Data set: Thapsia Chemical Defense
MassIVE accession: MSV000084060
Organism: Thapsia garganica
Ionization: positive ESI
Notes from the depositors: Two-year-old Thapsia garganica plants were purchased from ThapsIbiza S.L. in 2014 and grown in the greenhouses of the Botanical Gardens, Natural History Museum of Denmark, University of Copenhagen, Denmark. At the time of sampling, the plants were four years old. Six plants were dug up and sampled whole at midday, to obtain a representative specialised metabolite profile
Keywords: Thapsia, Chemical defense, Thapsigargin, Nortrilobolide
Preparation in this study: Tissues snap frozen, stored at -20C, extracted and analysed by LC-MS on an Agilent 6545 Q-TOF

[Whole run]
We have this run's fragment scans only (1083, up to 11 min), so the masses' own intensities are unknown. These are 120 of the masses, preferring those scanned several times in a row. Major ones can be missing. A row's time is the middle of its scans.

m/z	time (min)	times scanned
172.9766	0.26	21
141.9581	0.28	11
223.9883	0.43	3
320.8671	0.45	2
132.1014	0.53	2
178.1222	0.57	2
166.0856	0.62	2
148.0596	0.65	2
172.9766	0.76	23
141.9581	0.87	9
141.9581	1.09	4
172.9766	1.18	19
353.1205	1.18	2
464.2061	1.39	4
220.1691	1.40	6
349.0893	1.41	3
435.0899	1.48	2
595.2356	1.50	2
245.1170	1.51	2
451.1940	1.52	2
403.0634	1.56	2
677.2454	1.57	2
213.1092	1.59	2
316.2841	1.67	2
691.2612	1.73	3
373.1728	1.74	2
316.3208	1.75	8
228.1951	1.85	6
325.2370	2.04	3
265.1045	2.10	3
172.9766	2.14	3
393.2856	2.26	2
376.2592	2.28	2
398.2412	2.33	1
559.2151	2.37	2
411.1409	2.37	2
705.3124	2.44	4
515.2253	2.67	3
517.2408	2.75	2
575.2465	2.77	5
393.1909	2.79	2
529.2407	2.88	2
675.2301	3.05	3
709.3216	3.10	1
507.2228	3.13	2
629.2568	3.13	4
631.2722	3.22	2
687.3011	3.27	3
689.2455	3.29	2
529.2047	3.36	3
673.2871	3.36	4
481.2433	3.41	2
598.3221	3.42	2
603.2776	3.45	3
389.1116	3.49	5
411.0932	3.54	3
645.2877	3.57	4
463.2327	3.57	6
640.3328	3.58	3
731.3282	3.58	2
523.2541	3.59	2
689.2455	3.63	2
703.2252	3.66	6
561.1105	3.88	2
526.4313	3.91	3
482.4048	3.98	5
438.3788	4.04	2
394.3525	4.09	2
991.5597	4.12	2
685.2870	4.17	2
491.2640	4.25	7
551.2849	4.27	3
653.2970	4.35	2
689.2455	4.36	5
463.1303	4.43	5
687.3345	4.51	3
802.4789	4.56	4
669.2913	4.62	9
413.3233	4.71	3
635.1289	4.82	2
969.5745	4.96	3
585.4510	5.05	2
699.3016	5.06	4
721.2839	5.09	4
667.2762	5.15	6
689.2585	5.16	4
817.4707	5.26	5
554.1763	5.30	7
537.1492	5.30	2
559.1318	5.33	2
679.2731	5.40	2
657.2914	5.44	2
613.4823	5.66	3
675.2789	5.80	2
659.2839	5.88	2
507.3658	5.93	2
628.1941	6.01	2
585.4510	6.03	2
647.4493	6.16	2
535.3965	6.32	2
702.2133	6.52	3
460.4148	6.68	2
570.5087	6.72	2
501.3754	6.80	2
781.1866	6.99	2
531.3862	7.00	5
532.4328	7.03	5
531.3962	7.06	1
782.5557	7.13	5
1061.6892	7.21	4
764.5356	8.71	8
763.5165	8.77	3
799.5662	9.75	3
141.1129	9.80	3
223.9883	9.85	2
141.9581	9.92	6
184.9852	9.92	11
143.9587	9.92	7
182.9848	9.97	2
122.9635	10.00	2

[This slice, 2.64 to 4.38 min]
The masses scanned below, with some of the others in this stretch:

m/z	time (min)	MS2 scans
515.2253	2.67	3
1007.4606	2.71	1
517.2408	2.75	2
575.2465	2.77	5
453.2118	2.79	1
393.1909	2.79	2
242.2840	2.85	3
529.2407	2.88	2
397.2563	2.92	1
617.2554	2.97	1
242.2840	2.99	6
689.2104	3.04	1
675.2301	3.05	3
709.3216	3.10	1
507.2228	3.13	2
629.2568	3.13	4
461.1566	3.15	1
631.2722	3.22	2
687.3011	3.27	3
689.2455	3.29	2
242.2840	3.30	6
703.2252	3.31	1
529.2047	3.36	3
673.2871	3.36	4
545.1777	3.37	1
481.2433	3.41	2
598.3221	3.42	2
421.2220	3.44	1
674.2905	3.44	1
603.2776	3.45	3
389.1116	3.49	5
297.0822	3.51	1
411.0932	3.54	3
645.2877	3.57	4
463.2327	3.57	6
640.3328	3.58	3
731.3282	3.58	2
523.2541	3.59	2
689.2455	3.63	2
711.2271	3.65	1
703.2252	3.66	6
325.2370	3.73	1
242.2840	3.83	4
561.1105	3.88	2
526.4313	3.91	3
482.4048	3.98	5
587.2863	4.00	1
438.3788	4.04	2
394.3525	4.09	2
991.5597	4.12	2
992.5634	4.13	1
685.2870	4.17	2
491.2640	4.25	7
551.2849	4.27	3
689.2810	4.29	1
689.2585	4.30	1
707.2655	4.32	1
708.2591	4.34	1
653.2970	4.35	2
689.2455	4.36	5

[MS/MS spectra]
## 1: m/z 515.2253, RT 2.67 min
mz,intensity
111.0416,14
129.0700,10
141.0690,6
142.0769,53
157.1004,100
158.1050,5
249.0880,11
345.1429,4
Ion C26H36NaO9+, likely [M+Na]+ of C26H36O9; structure open. This ion alone may not settle the call.
Peaks:
- 249.0880: C15H14NaO2+
- 157.1004: C12H13+
- 142.0769: C11H10+•
- 141.0690: C11H9+
- 129.0700: C10H9+
- 111.0416: C4H8NaO2+

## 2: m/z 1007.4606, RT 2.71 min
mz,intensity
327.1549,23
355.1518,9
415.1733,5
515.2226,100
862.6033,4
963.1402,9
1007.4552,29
Elutes with scan 1, and together they fit one molecule, C26H36O9, as [M+Na]+ there and [2M+Na]+ here. The ion is then C52H72NaO18+.
Peaks:
- 1007.4552: C52H72NaO18+ precursor
- 327.1549: C18H24NaO4+

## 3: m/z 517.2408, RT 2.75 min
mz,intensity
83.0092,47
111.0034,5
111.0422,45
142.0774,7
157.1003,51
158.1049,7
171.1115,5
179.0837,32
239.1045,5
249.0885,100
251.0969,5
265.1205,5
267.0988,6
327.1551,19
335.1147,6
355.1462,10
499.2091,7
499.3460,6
Ion C26H38NaO9+, likely [M+Na]+ of C26H38O9; structure open. Class: Prenol lipids. This ion alone may not settle the call.
Peaks:
- 327.1551: C18H24NaO4+
- 267.0988: C15H16NaO3+
- 157.1003: C12H13+
- 111.0422: C4H8NaO2+
- 83.0092: C2H4NaO2+

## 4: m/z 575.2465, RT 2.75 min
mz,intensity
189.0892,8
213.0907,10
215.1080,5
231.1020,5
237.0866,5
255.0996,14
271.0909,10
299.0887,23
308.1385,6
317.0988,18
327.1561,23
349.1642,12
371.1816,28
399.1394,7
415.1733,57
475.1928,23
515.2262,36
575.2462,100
Ion C28H40NaO11+, likely [M+Na]+ of C28H40O11; structure open. Class: Carboxylic acids and derivatives.
Chance of each structure for C28H40O11 [M+Na]+:
- CC=C(C)C(=O)OC1C(C)=C2C(C1OC(=O)CCCCC)C(C)(OC(C)=O)CC(O)C1(O)C2OC(=O)C1(C)O, p=0.38
- not listed, p=0.62
Peaks:
- 575.2462: C28H40NaO11+ precursor
- 399.1394: C20H24NaO7+
- 349.1642: C19H25O6+
- 237.0866: C14H14NaO2+
- 231.1020: C14H15O3+
- 213.0907: C14H13O2+

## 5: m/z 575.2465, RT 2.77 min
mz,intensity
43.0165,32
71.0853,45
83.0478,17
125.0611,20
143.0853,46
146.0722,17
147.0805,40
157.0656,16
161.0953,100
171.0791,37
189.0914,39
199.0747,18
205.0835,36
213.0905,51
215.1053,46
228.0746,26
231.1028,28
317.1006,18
Ion C28H40NaO11+, likely [M+Na]+ of C28H40O11; structure open. This ion alone may not settle the call.
Peaks:
- 228.0746: C12H13NaO3+•
- 215.1053: C14H15O2+
- 213.0905: C14H13O2+
- 205.0835: C10H14NaO3+
- 199.0747: C13H11O2+
- 189.0914: C12H13O2+
- 171.0791: C12H11O+
- 161.0953: C11H13O+
- 147.0805: C10H11O+
- 146.0722: C10H10O+•
- 143.0853: C11H11+
- 83.0478: C5H7O+
- 71.0853: C5H11+

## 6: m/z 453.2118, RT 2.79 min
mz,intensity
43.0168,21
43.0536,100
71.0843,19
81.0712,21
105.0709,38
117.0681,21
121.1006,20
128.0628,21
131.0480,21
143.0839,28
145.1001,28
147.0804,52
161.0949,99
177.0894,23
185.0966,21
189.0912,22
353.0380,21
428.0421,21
Best ion formula, uncertain: C23H33O9+.
Peaks:
- 189.0912: C12H13O2+
- 185.0966: C13H13O+
- 177.0894: C11H13O2+
- 161.0949: C11H13O+
- 147.0804: C10H11O+
- 145.1001: C11H13+
- 143.0839: C11H11+
- 131.0480: C9H7O+
- 128.0628: C10H8+•
- 121.1006: C9H13+
- 71.0843: C5H11+
- 43.0536: C3H7+
- 43.0168: C2H3O+

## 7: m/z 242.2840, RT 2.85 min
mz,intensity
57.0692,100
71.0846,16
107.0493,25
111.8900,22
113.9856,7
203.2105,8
Composition C16H36N+; not identified further. Class: Organonitrogen compounds.
Peaks:
- 71.0846: C5H11+
- 57.0692: C4H9+

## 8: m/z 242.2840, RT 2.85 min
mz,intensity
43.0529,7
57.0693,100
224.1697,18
Composition C16H36N+; not identified further. Class: Organonitrogen compounds.
Peaks:
- 57.0693: C4H9+
- 43.0529: C3H7+

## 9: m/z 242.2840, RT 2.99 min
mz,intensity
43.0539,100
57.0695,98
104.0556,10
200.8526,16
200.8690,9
Composition C16H36N+; not identified further. Class: Organonitrogen compounds.
Peaks:
- 57.0695: C4H9+
- 43.0539: C3H7+

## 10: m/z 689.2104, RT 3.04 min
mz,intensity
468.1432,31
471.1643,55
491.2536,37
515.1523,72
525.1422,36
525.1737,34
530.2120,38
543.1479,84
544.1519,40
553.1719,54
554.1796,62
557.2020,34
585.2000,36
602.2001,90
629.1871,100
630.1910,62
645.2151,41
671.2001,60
Mass differences fit H2O to 671.2001, C2H4O2 to 629.1871, C6H10O4 to 543.1479.

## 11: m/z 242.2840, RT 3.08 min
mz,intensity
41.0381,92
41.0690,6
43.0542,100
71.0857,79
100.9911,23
Composition C16H36N+; not identified further. Class: Organonitrogen compounds.
Peaks:
- 71.0857: C5H11+
- 43.0542: C3H7+
- 41.0381: C3H5+

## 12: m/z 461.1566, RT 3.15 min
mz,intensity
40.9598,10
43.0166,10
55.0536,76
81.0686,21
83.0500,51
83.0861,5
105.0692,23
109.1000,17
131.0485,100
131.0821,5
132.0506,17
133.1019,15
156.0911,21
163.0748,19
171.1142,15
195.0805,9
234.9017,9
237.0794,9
Ion C25H26NaO7+, likely [M+Na]+ of C25H26O7; structure open. This scan alone may not settle the call.
Peaks:
- 195.0805: C14H11O+
- 163.0748: C10H11O2+
- 133.1019: C10H13+
- 131.0485: C9H7O+
- 109.1000: C8H13+
- 105.0692: C8H9+
- 83.0861: C6H11+
- 83.0500: C5H7O+
- 81.0686: C6H9+
- 55.0536: C4H7+
- 43.0166: C2H3O+

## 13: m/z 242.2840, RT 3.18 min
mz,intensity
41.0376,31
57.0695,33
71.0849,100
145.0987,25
Composition C16H36N+; not identified further. Class: Organonitrogen compounds.
Peaks:
- 71.0849: C5H11+
- 57.0695: C4H9+
- 41.0376: C3H5+

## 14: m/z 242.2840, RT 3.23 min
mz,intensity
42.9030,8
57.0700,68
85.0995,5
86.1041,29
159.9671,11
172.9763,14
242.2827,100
Composition C16H36N+; not identified further. Class: Organonitrogen compounds.
Peaks:
- 242.2827: C16H36N+ precursor
- 57.0700: C4H9+

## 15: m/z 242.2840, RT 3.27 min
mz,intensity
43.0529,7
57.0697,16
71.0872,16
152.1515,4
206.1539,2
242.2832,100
Composition C16H36N+; not identified further. Class: Organonitrogen compounds.
Peaks:
- 242.2832: C16H36N+ precursor
- 57.0697: C4H9+
- 43.0529: C3H7+

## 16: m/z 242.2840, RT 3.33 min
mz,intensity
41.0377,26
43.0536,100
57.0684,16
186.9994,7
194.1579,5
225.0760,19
Composition C16H36N+; not identified further. Class: Organonitrogen compounds.
Peaks:
- 43.0536: C3H7+
- 41.0377: C3H5+

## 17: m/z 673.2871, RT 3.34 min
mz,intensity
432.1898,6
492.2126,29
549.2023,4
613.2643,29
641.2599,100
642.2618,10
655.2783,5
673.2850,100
Ion C36H41N4O9+, likely [M+H]+ of C36H40N4O9; structure open. Class: Tetrapyrroles and derivatives.
Peaks:
- 673.2850: C36H41N4O9+ precursor
- 655.2783: C36H39N4O8+ (loss of H2O)
- 641.2599: C35H37N4O8+ (loss of CH4O)
- 613.2643: C34H37N4O7+ (loss of C2H4O2)
- 549.2023: C33H29N2O6+
- 432.1898: C25H26N3O4+

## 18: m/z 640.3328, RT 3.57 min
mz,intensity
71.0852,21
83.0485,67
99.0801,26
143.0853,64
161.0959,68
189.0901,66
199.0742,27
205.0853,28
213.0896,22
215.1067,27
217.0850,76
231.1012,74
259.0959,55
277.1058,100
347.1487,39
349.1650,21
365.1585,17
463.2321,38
Ion C32H50NO12+, likely [M+NH4]+ of C32H46O12; structure open. Class: Carboxylic acids and derivatives.
Chance of each structure for C32H46O12 [M+NH4]+:
- thapsigargicin, CC=C(C)C(=O)OC1C(C)=C2C(C1OC(=O)CCCCC)C(C)(OC(C)=O)CC(OC(=O)CCC)C1(O)C2OC(=O)C1(C)O, p=0.43
- CC=C(C)C(=O)OC1C(C)=C2C(C1OC(=O)CCCC)C(C)(OC(C)=O)CC(OC(=O)C(C)CC)C1(O)C2OC(=O)C1(C)O, p=0.07
- not listed, p=0.50
Peaks:
- 463.2321: C25H35O8+
- 365.1585: C19H25O7+
- 349.1650: C19H25O6+
- 347.1487: C19H23O6+
- 277.1058: C15H17O5+
- 259.0959: C15H15O4+
- 231.1012: C14H15O3+
- 217.0850: C13H13O3+
- 215.1067: C14H15O2+
- 213.0896: C14H13O2+
- 205.0853: C12H13O3+
- 199.0742: C13H11O2+
- 189.0901: C12H13O2+
- 161.0959: C11H13O+
- 143.0853: C11H11+
- 99.0801: C6H11O+
- 83.0485: C5H7O+
- 71.0852: C5H11+

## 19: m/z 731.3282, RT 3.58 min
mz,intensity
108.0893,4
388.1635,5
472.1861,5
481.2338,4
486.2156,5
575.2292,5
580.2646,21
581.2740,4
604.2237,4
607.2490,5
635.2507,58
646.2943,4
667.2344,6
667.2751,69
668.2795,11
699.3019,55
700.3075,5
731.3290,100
Ion C39H47N4O10+, likely [M+H]+ of C39H46N4O10; structure open.
Peaks:
- 731.3290: C39H47N4O10+ precursor
- 699.3019: C38H43N4O9+ (loss of CH4O)
- 667.2751: C37H39N4O8+
- 635.2507: C36H35N4O7+
- 607.2490: C34H39O10+
- 604.2237: C32H34N3O9+
- 472.1861: C27H26N3O5+
- 388.1635: C23H22N3O3+

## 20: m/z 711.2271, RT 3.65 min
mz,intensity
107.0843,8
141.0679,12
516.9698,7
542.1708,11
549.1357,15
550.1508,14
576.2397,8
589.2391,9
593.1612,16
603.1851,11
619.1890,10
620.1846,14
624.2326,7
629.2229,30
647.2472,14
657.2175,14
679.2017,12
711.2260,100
Mass differences fit CH4O to 679.2017.

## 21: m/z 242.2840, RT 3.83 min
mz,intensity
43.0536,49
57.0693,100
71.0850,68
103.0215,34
Composition C16H36N+; not identified further. Class: Organonitrogen compounds.
Peaks:
- 71.0850: C5H11+
- 57.0693: C4H9+
- 43.0536: C3H7+

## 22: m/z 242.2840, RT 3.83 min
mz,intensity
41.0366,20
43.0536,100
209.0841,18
Composition C16H36N+; not identified further. Class: Organonitrogen compounds.
Peaks:
- 43.0536: C3H7+

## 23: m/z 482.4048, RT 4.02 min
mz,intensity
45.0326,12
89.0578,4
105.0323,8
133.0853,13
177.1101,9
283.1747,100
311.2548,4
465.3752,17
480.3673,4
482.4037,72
Ion C25H56NO7+, likely [M+NH4]+ of C25H52O7; structure open. Class: Organooxygen compounds.
Chance of each structure for C25H52O7 [M+NH4]+:
- CCCCCCCCCCCCCOCCOCCOCCOCCOCCOCCO, p=0.19
- CCCCCCCCCCCC(C)OCCOCCOCCOCCOCCOCCO (in silico), p=0.10
- not listed, p=0.71
Peaks:
- 465.3752: C25H53O7+ (loss of NH3)
- 283.1747: C12H27O7+
- 105.0323: C7H5O+
- 45.0326: C2H5O+

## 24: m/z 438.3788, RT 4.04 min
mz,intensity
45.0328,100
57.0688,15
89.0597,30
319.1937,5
Ion C23H52NO6+, likely [M+NH4]+ of C23H48O6; structure open. Class: Organooxygen compounds.
Chance of each structure for C23H48O6 [M+NH4]+:
- 2-[2-[2-[2-(2-tridecoxyethoxy)ethoxy]ethoxy]ethoxy]ethanol, CCCCCCCCCCCCCOCCOCCOCCOCCOCCO, p=0.45
- not listed, p=0.55
Peaks:
- 57.0688: C4H9+
- 45.0328: C2H5O+

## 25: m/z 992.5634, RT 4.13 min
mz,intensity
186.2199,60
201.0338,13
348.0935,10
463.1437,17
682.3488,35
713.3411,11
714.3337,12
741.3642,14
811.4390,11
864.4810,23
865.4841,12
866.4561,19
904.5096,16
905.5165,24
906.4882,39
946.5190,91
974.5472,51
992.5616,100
Mass differences fit H2O to 974.5472, C2H6O to 946.5190.

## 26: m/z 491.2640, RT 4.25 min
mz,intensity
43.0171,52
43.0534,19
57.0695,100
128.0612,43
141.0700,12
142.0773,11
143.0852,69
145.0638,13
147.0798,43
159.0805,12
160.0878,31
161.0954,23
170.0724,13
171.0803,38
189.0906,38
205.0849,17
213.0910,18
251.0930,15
Composition C27H39O8+; not identified further.
Peaks:
- 213.0910: C14H13O2+
- 205.0849: C12H13O3+
- 189.0906: C12H13O2+
- 171.0803: C12H11O+
- 170.0724: C12H10O+•
- 161.0954: C11H13O+
- 160.0878: C11H12O+•
- 159.0805: C11H11O+
- 147.0798: C10H11O+
- 145.0638: C10H9O+
- 143.0852: C11H11+
- 142.0773: C11H10+•
- 141.0700: C11H9+
- 128.0612: C10H8+•
- 57.0695: C4H9+
- 43.0534: C3H7+
- 43.0171: C2H3O+

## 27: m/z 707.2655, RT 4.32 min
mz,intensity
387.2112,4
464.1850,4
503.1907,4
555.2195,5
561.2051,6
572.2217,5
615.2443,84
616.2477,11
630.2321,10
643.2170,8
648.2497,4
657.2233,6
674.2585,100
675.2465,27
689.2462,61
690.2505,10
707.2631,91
Best ion formula, uncertain: C37H40N4NaO9+. This ion alone may not settle the call.

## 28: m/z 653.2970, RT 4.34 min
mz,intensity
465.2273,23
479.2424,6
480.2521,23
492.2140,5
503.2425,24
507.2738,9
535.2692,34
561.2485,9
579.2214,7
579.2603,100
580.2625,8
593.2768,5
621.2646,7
Ion C37H41N4O7+, likely [M+H]+ of C37H40N4O7; structure open. Class: Tetrapyrroles and derivatives.
Chance of each structure for C37H40N4O7 [M+H]+:
- C=Cc1c(C)c2cc3nc(c4c5nc(cc6[nH]c(cc1[nH]2)c(C)c6CC)C(C)=C5C(=O)OC4(OC)C(=O)OC)C(CCC(=O)OC)C3C, p=0.15
- C=Cc1c2[nH]c(c1C)C=C1N=C(C(=C(O)C(=O)OC)C3=NC(=CC4=NC(=C2)C(C)=C4CC)C(C)=C3C(=O)OC)C(CCC(=O)OC)C1C, p=0.15
- CCC1=C(C=O)c2cc3[nH]c(cc4nc(c5c6[nH]c(cc1n2)c(C)c6C(=O)C5(OC)C(=O)OC)C(CCC(=O)OC)C4C)c(C)c3CC (in silico), p=0.03
- not listed, p=0.67
Peaks:
- 621.2646: C36H37N4O6+ (loss of CH4O)
- 593.2768: C35H37N4O5+ (loss of C2H4O2)
- 579.2603: C34H35N4O5+ (loss of C3H6O2)
- 579.2214: C33H31N4O6+ (loss of C4H10O)
- 561.2485: C34H33N4O4+ (loss of C3H8O3)
- 480.2521: C32H34NO3+

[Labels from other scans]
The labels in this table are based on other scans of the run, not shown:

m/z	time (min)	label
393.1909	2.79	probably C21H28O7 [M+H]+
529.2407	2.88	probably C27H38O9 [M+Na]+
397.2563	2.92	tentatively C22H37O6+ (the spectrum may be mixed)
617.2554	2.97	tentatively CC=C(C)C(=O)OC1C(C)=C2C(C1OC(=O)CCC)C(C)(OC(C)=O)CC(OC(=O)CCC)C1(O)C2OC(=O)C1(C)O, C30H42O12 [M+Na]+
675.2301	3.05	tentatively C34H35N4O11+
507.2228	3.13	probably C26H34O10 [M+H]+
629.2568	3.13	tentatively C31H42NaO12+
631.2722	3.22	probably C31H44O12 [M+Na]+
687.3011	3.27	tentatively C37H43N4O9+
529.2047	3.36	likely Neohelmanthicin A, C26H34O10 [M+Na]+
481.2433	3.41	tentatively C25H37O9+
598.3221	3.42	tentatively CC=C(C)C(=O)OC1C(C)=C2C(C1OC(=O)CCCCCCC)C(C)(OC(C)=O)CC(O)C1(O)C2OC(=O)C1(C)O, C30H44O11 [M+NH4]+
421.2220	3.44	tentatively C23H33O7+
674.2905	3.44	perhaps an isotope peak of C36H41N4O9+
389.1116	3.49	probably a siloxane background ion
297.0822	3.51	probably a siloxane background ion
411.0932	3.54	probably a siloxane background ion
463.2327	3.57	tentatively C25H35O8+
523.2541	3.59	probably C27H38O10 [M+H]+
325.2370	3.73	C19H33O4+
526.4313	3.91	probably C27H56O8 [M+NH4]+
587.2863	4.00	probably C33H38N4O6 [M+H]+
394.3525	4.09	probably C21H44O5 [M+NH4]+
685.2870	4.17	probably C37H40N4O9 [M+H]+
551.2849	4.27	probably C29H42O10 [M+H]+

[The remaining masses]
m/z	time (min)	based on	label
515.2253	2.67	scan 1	probably C26H36O9 [M+Na]+
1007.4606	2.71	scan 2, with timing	probably [2M+Na]+ of the molecule that gives 515.2253 (C26H36O9)
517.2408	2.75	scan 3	probably C26H38O9 [M+Na]+
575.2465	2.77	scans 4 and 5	probably C28H40O11 [M+Na]+
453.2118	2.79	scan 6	tentatively C23H33O9+
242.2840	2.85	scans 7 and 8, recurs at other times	C16H36N+ (perhaps background, or a peak's tail)
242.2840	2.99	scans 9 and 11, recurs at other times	C16H36N+ (perhaps background, or a peak's tail)
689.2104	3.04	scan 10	not assigned
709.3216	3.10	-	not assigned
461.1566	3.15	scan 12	probably C25H26O7 [M+Na]+
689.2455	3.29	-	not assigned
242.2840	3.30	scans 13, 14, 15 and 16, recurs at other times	C16H36N+ (perhaps background, or a peak's tail)
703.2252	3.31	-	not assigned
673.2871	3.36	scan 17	probably C36H40N4O9 [M+H]+
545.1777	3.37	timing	probably [M+K]+ of the molecule that gives 529.2047 (likely Neohelmanthicin A)
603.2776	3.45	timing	probably [M+Na]+ of the molecule that gives 598.3221 (C30H44O11)
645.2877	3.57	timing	probably [M+Na]+ of the molecule that gives 640.3328 (C32H46O12)
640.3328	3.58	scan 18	probably C32H46O12 [M+NH4]+
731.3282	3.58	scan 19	probably C39H46N4O10 [M+H]+
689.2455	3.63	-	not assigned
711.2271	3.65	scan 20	not assigned
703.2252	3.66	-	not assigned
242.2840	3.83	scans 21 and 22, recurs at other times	C16H36N+ (perhaps background, or a peak's tail)
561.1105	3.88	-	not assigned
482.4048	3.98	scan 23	probably C25H52O7 [M+NH4]+
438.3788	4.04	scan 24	probably C23H48O6 [M+NH4]+
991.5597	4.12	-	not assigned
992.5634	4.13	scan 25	not assigned
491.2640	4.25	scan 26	C27H39O8+
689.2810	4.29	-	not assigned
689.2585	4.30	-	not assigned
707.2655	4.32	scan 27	tentatively C37H40N4NaO9+
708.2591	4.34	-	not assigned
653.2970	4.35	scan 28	probably C37H40N4O7 [M+H]+
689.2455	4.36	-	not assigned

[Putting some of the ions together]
- At 2.67 min, 2 masses probably come from one molecule, C26H36O9: 515.2253 [M+Na]+ and 1007.4606 [2M+Na]+.
- At 3.36 min, 2 masses probably come from one molecule, likely Neohelmanthicin A (C26H34O10): 529.2047 [M+Na]+ and 545.1777 [M+K]+.
- At 3.42 min, 2 masses probably come from one molecule, tentatively CC=C(C)C(=O)OC1C(C)=C2C(C1OC(=O)CCCCCCC)C(C)(OC(C)=O)CC(O)C1(O)C2OC(=O)C1(C)O (C30H44O11): 598.3221 [M+NH4]+ and 603.2776 [M+Na]+.
- At 3.58 min, 2 masses probably come from one molecule, C32H46O12: 640.3328 [M+NH4]+ and 645.2877 [M+Na]+.